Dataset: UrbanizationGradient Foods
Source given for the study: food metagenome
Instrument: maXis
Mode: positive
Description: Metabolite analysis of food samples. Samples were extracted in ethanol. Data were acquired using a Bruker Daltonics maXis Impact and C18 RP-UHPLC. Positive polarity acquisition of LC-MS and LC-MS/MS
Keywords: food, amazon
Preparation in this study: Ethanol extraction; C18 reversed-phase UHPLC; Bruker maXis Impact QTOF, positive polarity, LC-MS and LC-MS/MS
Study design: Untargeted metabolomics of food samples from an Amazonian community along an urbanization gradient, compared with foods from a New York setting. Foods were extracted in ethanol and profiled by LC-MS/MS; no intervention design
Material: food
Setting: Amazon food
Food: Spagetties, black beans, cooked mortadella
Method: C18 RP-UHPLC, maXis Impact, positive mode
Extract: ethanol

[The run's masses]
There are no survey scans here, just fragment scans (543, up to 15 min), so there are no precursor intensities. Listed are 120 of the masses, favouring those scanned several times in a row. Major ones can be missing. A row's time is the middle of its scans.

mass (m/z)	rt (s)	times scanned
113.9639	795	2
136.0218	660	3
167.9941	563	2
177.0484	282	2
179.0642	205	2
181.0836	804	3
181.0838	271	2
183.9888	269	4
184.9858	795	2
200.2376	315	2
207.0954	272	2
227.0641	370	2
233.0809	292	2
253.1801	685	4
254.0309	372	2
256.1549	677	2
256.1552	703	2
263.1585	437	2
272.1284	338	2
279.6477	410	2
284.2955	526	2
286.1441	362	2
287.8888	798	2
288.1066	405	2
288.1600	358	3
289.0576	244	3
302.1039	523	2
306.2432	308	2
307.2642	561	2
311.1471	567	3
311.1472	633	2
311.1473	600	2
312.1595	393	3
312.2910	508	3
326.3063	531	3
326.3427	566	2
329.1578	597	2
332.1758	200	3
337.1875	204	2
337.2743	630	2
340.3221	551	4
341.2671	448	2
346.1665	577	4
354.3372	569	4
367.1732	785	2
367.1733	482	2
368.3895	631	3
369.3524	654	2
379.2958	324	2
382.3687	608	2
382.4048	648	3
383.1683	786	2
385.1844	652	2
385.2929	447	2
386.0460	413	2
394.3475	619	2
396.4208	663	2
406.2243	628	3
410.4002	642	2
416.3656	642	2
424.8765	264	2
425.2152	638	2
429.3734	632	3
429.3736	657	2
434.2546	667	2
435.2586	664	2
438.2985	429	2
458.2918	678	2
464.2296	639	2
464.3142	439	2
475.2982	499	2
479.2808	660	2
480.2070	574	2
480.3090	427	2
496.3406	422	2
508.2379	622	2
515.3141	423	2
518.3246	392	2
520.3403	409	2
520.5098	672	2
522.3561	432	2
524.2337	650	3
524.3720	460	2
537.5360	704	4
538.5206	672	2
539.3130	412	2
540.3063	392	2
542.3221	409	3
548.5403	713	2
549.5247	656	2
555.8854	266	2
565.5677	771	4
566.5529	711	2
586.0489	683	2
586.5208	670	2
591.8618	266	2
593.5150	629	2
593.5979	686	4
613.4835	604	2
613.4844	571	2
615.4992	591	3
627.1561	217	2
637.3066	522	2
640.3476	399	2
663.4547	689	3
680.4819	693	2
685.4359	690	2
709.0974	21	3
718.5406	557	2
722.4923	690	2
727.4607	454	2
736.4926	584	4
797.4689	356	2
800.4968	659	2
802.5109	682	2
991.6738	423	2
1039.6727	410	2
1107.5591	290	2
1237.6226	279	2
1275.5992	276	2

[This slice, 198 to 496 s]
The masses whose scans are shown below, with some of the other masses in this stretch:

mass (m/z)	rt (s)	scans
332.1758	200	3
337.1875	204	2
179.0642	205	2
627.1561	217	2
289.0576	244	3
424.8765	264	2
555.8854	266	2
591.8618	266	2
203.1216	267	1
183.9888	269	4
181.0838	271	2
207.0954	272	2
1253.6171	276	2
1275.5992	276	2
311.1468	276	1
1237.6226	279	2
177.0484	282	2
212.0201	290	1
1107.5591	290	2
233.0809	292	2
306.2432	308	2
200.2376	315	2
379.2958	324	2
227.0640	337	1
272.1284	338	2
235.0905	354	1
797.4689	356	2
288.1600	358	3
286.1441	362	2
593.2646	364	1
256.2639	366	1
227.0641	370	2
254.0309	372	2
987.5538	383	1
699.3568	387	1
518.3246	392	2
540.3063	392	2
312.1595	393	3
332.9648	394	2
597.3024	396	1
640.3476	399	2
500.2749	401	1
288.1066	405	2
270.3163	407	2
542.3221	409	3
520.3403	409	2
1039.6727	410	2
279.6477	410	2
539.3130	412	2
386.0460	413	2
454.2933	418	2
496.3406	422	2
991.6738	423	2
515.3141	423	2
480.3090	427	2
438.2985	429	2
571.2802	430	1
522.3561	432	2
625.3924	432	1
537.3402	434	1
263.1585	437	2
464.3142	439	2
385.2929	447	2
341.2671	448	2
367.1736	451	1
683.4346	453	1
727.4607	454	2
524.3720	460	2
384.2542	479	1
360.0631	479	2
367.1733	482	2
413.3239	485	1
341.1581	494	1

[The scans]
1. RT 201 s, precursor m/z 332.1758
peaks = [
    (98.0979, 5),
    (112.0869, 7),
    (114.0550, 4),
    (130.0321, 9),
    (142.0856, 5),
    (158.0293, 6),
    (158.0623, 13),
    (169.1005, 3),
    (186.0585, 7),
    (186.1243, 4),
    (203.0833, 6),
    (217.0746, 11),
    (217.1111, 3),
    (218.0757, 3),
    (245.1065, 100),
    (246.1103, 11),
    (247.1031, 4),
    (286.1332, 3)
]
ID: Small ions: 112.0869 C5H10N3+. Ranked ion formulas (unconfirmed): C13H26N5O3S+ 0.20.

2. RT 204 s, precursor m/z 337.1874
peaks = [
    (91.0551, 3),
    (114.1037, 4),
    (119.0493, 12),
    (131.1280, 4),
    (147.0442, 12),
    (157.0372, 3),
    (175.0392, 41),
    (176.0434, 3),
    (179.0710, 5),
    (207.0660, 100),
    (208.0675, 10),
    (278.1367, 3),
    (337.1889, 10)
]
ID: [M+H]+ of C16H24N4O4; best candidate, uncertain: Sinapoylagmatine, COc1cc(C=CC(=O)NCCCCN=C(N)N)cc(OC)c1O. Likely class: Cinnamic acids and derivatives.
Chance of each structure for C16H24N4O4 [M+H]+: 66% Sinapoylagmatine, COc1cc(C=CC(=O)NCCCCN=C(N)N)cc(OC)c1O | 34% other
Annotated peaks: 337.1889: C16H25N4O4+ (precursor) | 207.0660: C11H11O4+ | 179.0710: C10H11O3+ | 175.0392: C10H7O3+ | 147.0442: C9H7O2+ | 119.0493: C8H7O+

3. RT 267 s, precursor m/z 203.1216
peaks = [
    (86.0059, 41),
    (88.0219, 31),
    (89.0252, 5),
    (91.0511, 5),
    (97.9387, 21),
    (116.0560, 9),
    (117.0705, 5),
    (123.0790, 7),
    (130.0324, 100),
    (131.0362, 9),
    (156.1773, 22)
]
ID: Ion formula probably C9H19N2OS+. This spectrum alone may not be enough to confirm it.
Chance of each structure for C9H18N2OS [M+H]+: 48% N,N-diethylmorpholine-4-carbothioamide, CCN(CC)C(=S)N1CCOCC1 | 52% other
Annotated peaks: 130.0324: C5H8NOS+ | 88.0219: C3H6NS+ | 86.0059: C3H4NS+

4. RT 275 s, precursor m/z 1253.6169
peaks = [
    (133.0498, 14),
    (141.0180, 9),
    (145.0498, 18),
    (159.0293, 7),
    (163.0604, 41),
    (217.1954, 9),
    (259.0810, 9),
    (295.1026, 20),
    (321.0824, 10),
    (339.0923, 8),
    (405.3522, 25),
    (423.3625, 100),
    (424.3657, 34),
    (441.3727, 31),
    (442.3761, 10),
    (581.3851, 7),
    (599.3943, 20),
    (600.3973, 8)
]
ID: Tentatively CC1(C)CC(OC2OCC(O)C(O)C2OC2OC(CO)C(O)C(O)C2O)C2(C)CCC3(C)C(=CCC4C5(C)CCC(OC6OC(C(=O)O)C(O)C(O)C6OC6OC(CO)C(O)C(O)C6OC6OC(CO)C(O)C(O)C6O)C(C)(CO)C5CCC43C)C2C1 or a related isomer (C59H96O28, [M+H]+).
Annotated peaks: 441.3727: C30H49O2+ | 423.3625: C30H47O+ | 405.3522: C30H45+ | 339.0923: C12H19O11+ | 321.0824: C12H17O10+ | 295.1026: C11H19O9+ | 259.0810: C11H15O7+ | 217.1954: C16H25+ | 163.0604: C6H11O5+ | 159.0293: C6H7O5+ | 145.0498: C6H9O4+ | 141.0180: C6H5O4+ | 133.0498: C5H9O4+

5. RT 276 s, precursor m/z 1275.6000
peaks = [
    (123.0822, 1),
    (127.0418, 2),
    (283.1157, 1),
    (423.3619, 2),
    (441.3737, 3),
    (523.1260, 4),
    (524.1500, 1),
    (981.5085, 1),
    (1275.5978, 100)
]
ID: Appears at about the same time as scan 4, and together they fit one molecule, C59H96O28, as [M+H]+ there and [M+Na]+ here. So this ion is probably C59H96NaO28+.

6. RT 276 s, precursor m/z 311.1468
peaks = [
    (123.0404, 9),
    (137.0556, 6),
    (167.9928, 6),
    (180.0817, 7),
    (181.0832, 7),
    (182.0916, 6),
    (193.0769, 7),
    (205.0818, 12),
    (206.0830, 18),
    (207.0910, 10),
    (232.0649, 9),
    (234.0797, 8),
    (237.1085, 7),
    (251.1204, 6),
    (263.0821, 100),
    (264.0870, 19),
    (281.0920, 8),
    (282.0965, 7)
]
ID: Ion formula probably C14H24NaO6+. This spectrum alone may not be enough to confirm it. Much of the strong signal is not assigned to this ion.

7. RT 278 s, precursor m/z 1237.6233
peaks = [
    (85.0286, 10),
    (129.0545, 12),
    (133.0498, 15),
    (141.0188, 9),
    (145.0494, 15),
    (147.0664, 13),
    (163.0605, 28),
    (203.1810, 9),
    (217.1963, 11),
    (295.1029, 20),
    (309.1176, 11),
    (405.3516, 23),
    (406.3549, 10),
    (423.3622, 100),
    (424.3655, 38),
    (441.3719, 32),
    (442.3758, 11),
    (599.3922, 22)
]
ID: Ion C59H97O27+, likely [M+H]+ of C59H96O27; structure open.
Chance of each structure for C59H96O27 [M+H]+: 7% CC1OC(OC2C(OC3C(C(=O)O)OC(OC4CCC5(C)C(CCC6(C)C5CCC57OCC8(CCC(C)(C)CC85)C(O)CC67C)C4(C)C)C(OC4OC(CO)C(OC5OC(CO)C(O)C5O)C(O)C4O)C3O)OC(CO)C(O)C2O)C(O)C(O)C1O | 6% CC1OC(OC2C(OC3C(O)C(C(=O)O)OC(OC4CCC5(C)C(CCC6(C)C5CCC57OCC8(CCC(C)(C)CC85)C(O)CC67C)C4(C)C)C3OC3OC(CO)C(OC4OCC(O)C(O)C4O)C(O)C3O)OC(CO)C(O)C2O)C(O)C(O)C1O | 4% CC1OC(OC2C(OC3C(OC4CCC5(C)C(CCC6(C)C5CC=C5C7CC(C)(C)CC(OC8OCC(O)C(O)C8OC8OC(CO)C(O)C(O)C8O)C7(C)CCC56C)C4(C)CO)OC(C(=O)O)C(O)C3O)OC(CO)C(O)C2O)C(O)C(O)C1O | 83% other
Annotated peaks: 423.3622: C30H47O+ | 405.3516: C30H45+ | 295.1029: C11H19O9+ | 217.1963: C16H25+ | 203.1810: C15H23+ | 163.0605: C6H11O5+ | 147.0664: C6H11O4+ | 145.0494: C6H9O4+ | 141.0188: C6H5O4+ | 133.0498: C5H9O4+ | 129.0545: C6H9O3+ | 85.0286: C4H5O2+

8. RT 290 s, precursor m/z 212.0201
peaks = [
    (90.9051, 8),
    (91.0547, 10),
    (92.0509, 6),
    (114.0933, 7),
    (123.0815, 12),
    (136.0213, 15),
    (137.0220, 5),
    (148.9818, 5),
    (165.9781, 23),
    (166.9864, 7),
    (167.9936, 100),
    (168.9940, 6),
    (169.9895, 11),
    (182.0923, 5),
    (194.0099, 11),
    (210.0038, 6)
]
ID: [M+H]+ of C9H9NOS2; best candidate, uncertain: 2-(1,3-benzothiazol-2-ylsulfanyl)ethanol, OCCSc1nc2ccccc2s1. Likely class: Benzothiazoles.
Chance of each structure for C9H9NOS2 [M+H]+: 69% 2-(1,3-benzothiazol-2-ylsulfanyl)ethanol, OCCSc1nc2ccccc2s1 | 3% 1-(1,3-benzothiazol-2-ylsulfanyl)ethanol, CC(O)Sc1nc2ccccc2s1 | 3% 2-(2,1-benzothiazol-3-ylsulfanyl)ethanol, OCCSc1snc2ccccc12 | 25% other
Annotated peaks: 194.0099: C9H8NS2+ | 167.9936: C7H6NS2+ | 165.9781: C7H4NS2+ | 136.0213: C7H6NS+ | 91.0547: C7H7+

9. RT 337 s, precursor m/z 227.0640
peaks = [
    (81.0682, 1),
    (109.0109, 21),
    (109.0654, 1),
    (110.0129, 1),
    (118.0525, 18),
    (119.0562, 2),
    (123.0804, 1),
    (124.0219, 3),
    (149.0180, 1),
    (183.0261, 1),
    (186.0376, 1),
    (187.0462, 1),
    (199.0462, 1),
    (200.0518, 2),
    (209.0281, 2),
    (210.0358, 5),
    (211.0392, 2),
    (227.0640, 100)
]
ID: Ion C13H11N2S+, likely [M+H]+ of C13H10N2S; structure open.
Chance of each structure for C13H10N2S [M+H]+: 31% 4-(1,3-benzothiazol-2-yl)aniline, Nc1ccc(-c2nc3ccccc3s2)cc1 | 69% other
Annotated peaks: 227.0640: C13H11N2S+ (precursor) | 186.0376: C11H8NS+ | 183.0261: C12H7S+ | 149.0180: C7H5N2S+ | 124.0219: C6H6NS+ | 118.0525: C7H6N2+• | 109.0109: C6H5S+

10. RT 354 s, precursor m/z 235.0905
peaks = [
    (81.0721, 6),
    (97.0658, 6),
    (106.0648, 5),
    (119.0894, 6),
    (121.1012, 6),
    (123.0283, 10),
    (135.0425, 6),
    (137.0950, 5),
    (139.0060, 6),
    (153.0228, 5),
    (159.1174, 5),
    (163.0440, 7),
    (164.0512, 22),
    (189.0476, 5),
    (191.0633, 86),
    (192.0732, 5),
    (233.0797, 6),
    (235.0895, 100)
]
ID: Ion C12H15N2OS+, likely [M+H]+ of C12H14N2OS; structure open.
Annotated peaks: 235.0895: C12H15N2OS+ (precursor) | 191.0633: C10H11N2S+ | 159.1174: C12H15+ | 121.1012: C9H13+ | 106.0648: C7H8N+ | 97.0658: C6H9O+

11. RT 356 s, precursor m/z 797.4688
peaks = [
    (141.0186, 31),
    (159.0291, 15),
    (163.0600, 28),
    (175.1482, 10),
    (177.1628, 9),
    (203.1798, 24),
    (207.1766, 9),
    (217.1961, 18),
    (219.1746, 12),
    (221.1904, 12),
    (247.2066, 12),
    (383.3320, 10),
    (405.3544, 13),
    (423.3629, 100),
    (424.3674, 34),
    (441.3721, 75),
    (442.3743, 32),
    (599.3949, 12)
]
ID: Tentatively Soyasaponin III, CC1(C)CC(O)C2(C)CCC3(C)C(=CCC4C5(C)CCC(OC6OC(C(=O)O)C(O)C(O)C6OC6OC(CO)C(O)C(O)C6O)C(C)(CO)C5CCC43C)C2C1 or a related isomer (C42H68O14, [M+H]+). Likely class: Prenol lipids.
Annotated peaks: 599.3949: C36H55O7+ | 423.3629: C30H47O+ | 383.3320: C27H43O+ | 247.2066: C17H27O+ | 221.1904: C15H25O+ | 219.1746: C15H23O+ | 217.1961: C16H25+ | 203.1798: C15H23+ | 175.1482: C13H19+ | 163.0600: C6H11O5+ | 159.0291: C6H7O5+ | 141.0186: C6H5O4+

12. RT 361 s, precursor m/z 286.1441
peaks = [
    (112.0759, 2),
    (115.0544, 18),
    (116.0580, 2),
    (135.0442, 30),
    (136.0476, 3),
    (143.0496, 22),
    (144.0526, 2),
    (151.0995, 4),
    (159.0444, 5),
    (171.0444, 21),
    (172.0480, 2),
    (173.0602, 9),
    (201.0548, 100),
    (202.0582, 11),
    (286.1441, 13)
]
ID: [M+H]+ of Piperine (C17H19NO3); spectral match. O=C(C=CC=Cc1ccc2c(c1)OCO2)N1CCCCC1. Belongs to Alkaloids and derivatives.
Annotated peaks: 286.1441: C17H20NO3+ (precursor) | 201.0548: C12H9O3+ | 173.0602: C11H9O2+ | 171.0444: C11H7O2+ | 159.0444: C10H7O2+ | 143.0496: C10H7O+ | 135.0442: C8H7O2+ | 115.0544: C9H7+

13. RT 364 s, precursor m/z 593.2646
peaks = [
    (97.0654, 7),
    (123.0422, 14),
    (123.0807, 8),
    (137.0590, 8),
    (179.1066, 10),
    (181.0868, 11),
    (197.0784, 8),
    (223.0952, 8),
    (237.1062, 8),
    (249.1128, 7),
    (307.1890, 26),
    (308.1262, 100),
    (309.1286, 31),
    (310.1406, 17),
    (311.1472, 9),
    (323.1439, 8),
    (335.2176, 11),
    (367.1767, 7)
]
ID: Appears at about the same time as scan 12, and together they fit one molecule, C17H19NO3, as [M+H]+ there and [2M+Na]+ here. Likely Piperine, O=C(C=CC=Cc1ccc2c(c1)OCO2)N1CCCCC1 (C17H19NO3, [2M+Na]+). Likely class: Benzodioxoles. This ion alone may not settle the call.
Annotated peaks: 323.1439: C24H19O+ | 311.1472: C14H24NaO6+ | 308.1262: C17H19NNaO3+ | 307.1890: C16H28NaO4+ | 249.1128: C14H17O4+ | 223.0952: C10H16NaO4+ | 197.0784: C8H14NaO4+ | 181.0868: C10H13O3+ | 179.1066: C11H15O2+ | 97.0654: C6H9O+

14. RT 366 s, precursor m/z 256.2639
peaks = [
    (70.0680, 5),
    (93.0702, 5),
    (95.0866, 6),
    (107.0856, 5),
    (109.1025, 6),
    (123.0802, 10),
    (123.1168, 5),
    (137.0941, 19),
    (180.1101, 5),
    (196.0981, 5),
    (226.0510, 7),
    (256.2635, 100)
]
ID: Ion formula probably C16H34NO+. This spectrum alone may not be enough to confirm it.

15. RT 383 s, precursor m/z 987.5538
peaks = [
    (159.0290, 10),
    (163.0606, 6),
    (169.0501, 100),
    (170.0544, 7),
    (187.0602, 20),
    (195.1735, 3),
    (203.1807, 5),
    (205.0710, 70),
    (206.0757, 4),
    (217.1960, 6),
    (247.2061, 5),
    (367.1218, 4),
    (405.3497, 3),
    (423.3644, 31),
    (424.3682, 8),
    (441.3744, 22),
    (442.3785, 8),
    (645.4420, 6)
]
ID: Ion formula probably C50H83O19+.
Annotated peaks: 645.4420: C31H65O13+ | 441.3744: C30H49O2+ | 423.3644: C30H47O+ | 247.2061: C17H27O+ | 217.1960: C16H25+ | 205.0710: C8H13O6+ | 203.1807: C15H23+ | 187.0602: C8H11O5+ | 169.0501: C8H9O4+ | 163.0606: C6H11O5+ | 159.0290: C6H7O5+

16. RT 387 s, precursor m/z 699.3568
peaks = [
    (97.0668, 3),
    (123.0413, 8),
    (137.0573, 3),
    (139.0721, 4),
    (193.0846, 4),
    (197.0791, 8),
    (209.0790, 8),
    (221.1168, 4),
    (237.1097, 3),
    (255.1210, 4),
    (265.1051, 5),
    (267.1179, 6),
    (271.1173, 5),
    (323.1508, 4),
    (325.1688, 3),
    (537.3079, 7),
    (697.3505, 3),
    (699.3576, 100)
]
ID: No annotation.

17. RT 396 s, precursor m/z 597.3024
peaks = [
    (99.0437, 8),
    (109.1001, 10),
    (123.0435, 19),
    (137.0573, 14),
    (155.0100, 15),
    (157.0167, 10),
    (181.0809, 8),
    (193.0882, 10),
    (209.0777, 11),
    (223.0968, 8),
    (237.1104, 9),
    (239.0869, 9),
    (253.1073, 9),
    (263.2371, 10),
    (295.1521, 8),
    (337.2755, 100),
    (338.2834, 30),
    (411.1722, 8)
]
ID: Tentatively the lipid LPI 18:2 (C27H49O12P, [M+H]+). A better scan would help confirm this.
Annotated peaks: 337.2755: C21H37O3+ | 263.2371: C18H31O+ | 253.1073: C13H17O5+ | 239.0869: C19H11+ | 223.0968: C12H15O4+ | 155.0100: C3H8O5P+ | 99.0437: C5H7O2+

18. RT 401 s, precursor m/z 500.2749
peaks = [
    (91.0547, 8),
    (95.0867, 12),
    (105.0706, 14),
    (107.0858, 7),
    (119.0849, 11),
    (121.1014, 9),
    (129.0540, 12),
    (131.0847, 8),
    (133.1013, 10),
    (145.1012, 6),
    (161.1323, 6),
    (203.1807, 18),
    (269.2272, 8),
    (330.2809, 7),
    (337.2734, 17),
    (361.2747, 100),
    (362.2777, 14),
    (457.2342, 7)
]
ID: Ion C23H44NNaO7P+, likely [M+Na]+ of C23H44NO7P; structure open. Likely class: Glycerophospholipids. A better scan would help confirm this.
Annotated peaks: 457.2342: C21H39NaO7P+ | 330.2809: C22H36NO+ | 269.2272: C20H29+ | 203.1807: C15H23+ | 161.1323: C12H17+ | 145.1012: C11H13+ | 133.1013: C10H13+ | 129.0540: C6H9O3+ | 121.1014: C9H13+ | 119.0849: C9H11+ | 107.0858: C8H11+ | 105.0706: C8H9+ | 95.0867: C7H11+ | 91.0547: C7H7+

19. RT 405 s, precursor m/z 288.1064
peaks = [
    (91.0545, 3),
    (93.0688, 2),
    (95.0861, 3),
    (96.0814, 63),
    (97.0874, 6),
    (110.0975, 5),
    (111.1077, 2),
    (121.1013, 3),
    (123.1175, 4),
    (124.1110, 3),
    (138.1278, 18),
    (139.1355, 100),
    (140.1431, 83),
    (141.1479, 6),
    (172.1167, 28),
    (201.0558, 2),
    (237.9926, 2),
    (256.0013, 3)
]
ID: Small ions: 96.0814 C6H10N+.

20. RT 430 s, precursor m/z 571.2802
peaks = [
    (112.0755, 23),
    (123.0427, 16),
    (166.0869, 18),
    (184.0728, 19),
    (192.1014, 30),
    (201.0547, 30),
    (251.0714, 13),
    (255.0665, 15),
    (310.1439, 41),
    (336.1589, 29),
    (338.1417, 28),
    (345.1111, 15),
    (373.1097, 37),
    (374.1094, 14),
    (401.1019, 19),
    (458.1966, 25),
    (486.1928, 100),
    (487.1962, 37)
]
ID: Tentatively O=C(C1C=CC(c2ccc3c(c2)OCO3)C(C=Cc2ccc3c(c2)OCO3)C1C(=O)N1CCCCC1)N1CCCCC1 or a related isomer (C34H38N2O6, [M+H]+). Likely class: Benzodioxoles.
Chance of each structure for C34H38N2O6 [M+H]+: 29% O=C(C1C=CC(c2ccc3c(c2)OCO3)C(C=Cc2ccc3c(c2)OCO3)C1C(=O)N1CCCCC1)N1CCCCC1 | 13% O=C(C1C=CC(c2ccc3c(c2)OCO3)C(C(=O)N2CCCCC2)C1C=Cc1ccc2c(c1)OCO2)N1CCCCC1 | 5% Pipercyclobutanamide A(rel), O=C(C=CC1C(C=Cc2ccc3c(c2)OCO3)C(C(=O)N2CCCCC2)C1c1ccc2c(c1)OCO2)N1CCCCC1 | 5% O=C(C=CC1C(c2ccc3c(c2)OCO3)C=CC(C(=O)N2CCCCC2)C1c1ccc2c(c1)OCO2)N1CCCCC1 | 3% O=C(C1C(C=Cc2ccc3c(c2)OCO3)C(C=Cc2ccc3c(c2)OCO3)C1C(=O)N1CCCCC1)N1CCCCC1 | 45% other
Annotated peaks: 486.1928: C29H28NO6+ | 458.1966: C28H28NO5+ | 401.1019: C24H17O6+ | 338.1417: C23H18N2O+• | 336.1589: C18H24O6+• | 310.1439: C19H20NO3+ | 255.0665: C15H11O4+ | 251.0714: C16H11O3+ | 201.0547: C12H9O3+ | 166.0869: C9H12NO2+ | 112.0755: C6H10NO+

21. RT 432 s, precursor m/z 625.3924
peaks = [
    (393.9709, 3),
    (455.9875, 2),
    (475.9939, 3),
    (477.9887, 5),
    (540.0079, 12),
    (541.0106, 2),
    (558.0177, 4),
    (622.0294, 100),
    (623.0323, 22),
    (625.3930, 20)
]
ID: Ion formula probably C34H57O10+. This spectrum alone may not be enough to confirm it. Much of the strong signal is not assigned to this ion.

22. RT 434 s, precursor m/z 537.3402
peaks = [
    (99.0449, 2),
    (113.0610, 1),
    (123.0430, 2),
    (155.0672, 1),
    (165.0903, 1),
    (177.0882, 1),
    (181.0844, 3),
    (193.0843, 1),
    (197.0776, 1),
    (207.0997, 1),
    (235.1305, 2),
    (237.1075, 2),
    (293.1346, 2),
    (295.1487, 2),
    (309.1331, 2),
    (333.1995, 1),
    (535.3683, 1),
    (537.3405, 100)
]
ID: Small ions: 99.0449 C5H7O2+.

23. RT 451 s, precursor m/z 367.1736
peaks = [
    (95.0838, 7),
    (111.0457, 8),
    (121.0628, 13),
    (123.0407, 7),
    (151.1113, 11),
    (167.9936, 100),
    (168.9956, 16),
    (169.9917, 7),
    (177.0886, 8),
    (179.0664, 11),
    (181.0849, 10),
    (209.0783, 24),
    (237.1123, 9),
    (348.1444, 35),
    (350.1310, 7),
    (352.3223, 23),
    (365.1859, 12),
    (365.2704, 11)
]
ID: Ion formula probably C17H28NaO7+. This spectrum alone may not be enough to confirm it. Much of the strong signal is not assigned to this ion.

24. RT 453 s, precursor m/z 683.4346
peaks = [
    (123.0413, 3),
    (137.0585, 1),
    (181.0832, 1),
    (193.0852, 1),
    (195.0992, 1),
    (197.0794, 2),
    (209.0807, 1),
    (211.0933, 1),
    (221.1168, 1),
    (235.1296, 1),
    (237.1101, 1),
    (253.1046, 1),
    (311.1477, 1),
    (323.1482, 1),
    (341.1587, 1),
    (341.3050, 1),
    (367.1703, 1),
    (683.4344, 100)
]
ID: Ion formula probably C35H64NaO11+. This ion alone may not settle the call.
Annotated peaks: 683.4344: C35H64NaO11+ (precursor) | 341.3050: C21H41O3+ | 341.1587: C15H26NaO7+ | 323.1482: C15H24NaO6+ | 311.1477: C14H24NaO6+ | 253.1046: C11H18NaO5+ | 237.1101: C11H18NaO4+ | 209.0807: C11H13O4+ | 197.0794: C8H14NaO4+ | 195.0992: C9H16NaO3+ | 181.0832: C8H14NaO3+ | 137.0585: C6H10NaO2+

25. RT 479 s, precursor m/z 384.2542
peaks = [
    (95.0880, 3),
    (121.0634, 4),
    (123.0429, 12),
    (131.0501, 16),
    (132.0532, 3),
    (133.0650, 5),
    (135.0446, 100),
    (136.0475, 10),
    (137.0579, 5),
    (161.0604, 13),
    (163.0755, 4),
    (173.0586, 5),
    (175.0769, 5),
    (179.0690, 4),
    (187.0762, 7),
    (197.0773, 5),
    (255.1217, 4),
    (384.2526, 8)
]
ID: Ion formula probably C24H34NO3+. This spectrum alone may not be enough to confirm it.
Annotated peaks: 384.2526: C24H34NO3+ (precursor) | 187.0762: C12H11O2+ | 161.0604: C10H9O2+ | 135.0446: C8H7O2+ | 133.0650: C9H9O+ | 131.0501: C9H7O+

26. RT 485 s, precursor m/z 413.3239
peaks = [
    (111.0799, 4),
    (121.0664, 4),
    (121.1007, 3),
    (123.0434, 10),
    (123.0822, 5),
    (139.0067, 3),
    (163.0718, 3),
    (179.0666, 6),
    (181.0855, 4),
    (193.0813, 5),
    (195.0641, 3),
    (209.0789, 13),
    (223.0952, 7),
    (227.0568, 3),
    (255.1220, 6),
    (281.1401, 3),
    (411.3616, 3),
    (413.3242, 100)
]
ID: Unassigned.

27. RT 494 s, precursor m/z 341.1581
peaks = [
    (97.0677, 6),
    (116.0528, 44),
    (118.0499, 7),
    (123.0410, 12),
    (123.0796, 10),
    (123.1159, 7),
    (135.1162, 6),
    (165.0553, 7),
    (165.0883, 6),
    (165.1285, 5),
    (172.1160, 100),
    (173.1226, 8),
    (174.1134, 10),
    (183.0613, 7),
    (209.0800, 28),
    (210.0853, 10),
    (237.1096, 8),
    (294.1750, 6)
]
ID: Ion formula probably C15H26NaO7+. This spectrum alone may not be enough to confirm it. Much of the strong signal is not assigned to this ion.

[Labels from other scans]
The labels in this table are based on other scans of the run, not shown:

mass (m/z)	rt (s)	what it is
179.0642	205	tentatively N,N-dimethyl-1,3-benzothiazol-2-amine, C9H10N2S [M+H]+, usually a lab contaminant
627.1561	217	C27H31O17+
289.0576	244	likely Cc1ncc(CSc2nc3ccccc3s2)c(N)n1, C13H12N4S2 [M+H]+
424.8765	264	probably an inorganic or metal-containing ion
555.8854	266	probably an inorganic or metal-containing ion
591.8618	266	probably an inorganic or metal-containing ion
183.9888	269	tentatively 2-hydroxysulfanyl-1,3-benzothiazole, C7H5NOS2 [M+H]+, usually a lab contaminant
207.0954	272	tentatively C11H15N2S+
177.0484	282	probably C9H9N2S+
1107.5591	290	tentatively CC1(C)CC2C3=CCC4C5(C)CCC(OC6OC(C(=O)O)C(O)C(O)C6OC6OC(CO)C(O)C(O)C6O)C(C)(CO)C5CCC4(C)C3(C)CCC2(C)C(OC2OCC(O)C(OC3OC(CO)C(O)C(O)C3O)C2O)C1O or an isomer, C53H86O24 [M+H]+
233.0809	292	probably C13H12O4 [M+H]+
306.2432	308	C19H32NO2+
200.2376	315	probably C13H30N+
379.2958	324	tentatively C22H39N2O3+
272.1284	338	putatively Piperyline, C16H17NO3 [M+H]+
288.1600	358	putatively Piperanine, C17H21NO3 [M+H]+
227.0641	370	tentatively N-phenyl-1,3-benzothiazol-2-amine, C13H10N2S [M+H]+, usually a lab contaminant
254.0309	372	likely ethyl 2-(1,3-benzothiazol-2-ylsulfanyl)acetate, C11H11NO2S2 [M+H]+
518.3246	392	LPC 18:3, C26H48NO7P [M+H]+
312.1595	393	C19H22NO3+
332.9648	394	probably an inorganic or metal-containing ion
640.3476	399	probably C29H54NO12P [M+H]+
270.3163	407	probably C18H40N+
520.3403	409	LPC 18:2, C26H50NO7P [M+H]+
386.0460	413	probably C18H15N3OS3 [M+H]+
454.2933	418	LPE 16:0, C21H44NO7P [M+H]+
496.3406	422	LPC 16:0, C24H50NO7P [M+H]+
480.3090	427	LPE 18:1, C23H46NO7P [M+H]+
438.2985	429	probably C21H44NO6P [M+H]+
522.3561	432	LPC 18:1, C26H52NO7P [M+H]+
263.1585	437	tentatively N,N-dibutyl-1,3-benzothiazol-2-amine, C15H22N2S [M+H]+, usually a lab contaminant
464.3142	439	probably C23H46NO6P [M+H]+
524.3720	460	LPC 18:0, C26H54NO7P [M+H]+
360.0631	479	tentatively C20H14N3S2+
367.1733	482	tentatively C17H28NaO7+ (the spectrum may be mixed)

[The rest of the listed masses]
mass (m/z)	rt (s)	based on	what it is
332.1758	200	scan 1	unassigned
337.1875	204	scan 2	tentatively Sinapoylagmatine, C16H24N4O4 [M+H]+
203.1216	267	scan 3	tentatively C9H19N2OS+
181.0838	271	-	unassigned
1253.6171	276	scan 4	tentatively CC1(C)CC(OC2OCC(O)C(O)C2OC2OC(CO)C(O)C(O)C2O)C2(C)CCC3(C)C(=CCC4C5(C)CCC(OC6OC(C(=O)O)C(O)C(O)C6OC6OC(CO)C(O)C(O)C6OC6OC(CO)C(O)C(O)C6O)C(C)(CO)C5CCC43C)C2C1 or an isomer, C59H96O28 [M+H]+
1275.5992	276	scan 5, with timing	probably [M+Na]+ of the molecule that gives 1253.6171 (C59H96O28)
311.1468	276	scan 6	tentatively C14H24NaO6+ (the spectrum may be mixed)
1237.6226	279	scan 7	probably C59H96O27 [M+H]+
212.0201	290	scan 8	tentatively 2-(1,3-benzothiazol-2-ylsulfanyl)ethanol, C9H9NOS2 [M+H]+, usually a lab contaminant
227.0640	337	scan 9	probably C13H10N2S [M+H]+
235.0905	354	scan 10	probably C12H14N2OS [M+H]+
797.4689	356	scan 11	tentatively Soyasaponin III or an isomer, C42H68O14 [M+H]+
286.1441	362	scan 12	putatively Piperine, C17H19NO3 [M+H]+
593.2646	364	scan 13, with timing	probably [2M+Na]+ of the molecule that gives 286.1441 (putatively Piperine)
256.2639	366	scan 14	tentatively C16H34NO+
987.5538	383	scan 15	tentatively C50H83O19+
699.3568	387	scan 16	unassigned
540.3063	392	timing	probably [M+Na]+ of the molecule that gives 518.3246 (LPC 18:3)
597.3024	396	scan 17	tentatively LPI 18:2, C27H49O12P [M+H]+
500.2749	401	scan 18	probably C23H44NO7P [M+Na]+
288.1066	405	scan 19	unassigned
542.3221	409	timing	probably [M+Na]+ of the molecule that gives 520.3403 (LPC 18:2)
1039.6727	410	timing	probably [2M+H]+ of the molecule that gives 520.3403 (LPC 18:2)
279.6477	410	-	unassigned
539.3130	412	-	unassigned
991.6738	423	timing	probably [2M+H]+ of the molecule that gives 496.3406 (LPC 16:0)
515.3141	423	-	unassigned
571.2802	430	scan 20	tentatively O=C(C1C=CC(c2ccc3c(c2)OCO3)C(C=Cc2ccc3c(c2)OCO3)C1C(=O)N1CCCCC1)N1CCCCC1 or an isomer, C34H38N2O6 [M+H]+
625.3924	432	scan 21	tentatively C34H57O10+ (the spectrum may be mixed)
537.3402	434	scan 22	unassigned
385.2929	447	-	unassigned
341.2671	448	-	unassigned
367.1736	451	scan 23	tentatively C17H28NaO7+ (the spectrum may be mixed)
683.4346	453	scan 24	tentatively C35H64NaO11+
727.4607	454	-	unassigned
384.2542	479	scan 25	tentatively C24H34NO3+
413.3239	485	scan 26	unassigned
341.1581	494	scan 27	tentatively C15H26NaO7+ (the spectrum may be mixed)

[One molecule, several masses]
- At 276 s, 2 masses probably come from one molecule, tentatively CC1(C)CC(OC2OCC(O)C(O)C2OC2OC(CO)C(O)C(O)C2O)C2(C)CCC3(C)C(=CCC4C5(C)CCC(OC6OC(C(=O)O)C(O)C(O)C6OC6OC(CO)C(O)C(O)C6OC6OC(CO)C(O)C(O)C6O)C(C)(CO)C5CCC43C)C2C1 or an isomer (C59H96O28): 1253.6171 [M+H]+ and 1275.5992 [M+Na]+.
- At 362 s, 2 masses probably come from one molecule, putatively Piperine (C17H19NO3): 286.1441 [M+H]+ and 593.2646 [2M+Na]+.
- At 392 s, 2 masses probably come from one molecule, LPC 18:3 (C26H48NO7P): 518.3246 [M+H]+ and 540.3063 [M+Na]+.
- At 409 s, 3 masses probably come from one molecule, LPC 18:2 (C26H50NO7P): 520.3403 [M+H]+, 542.3221 [M+Na]+ and 1039.6727 [2M+H]+.
- At 422 s, 2 masses probably come from one molecule, LPC 16:0 (C24H50NO7P): 496.3406 [M+H]+ and 991.6738 [2M+H]+.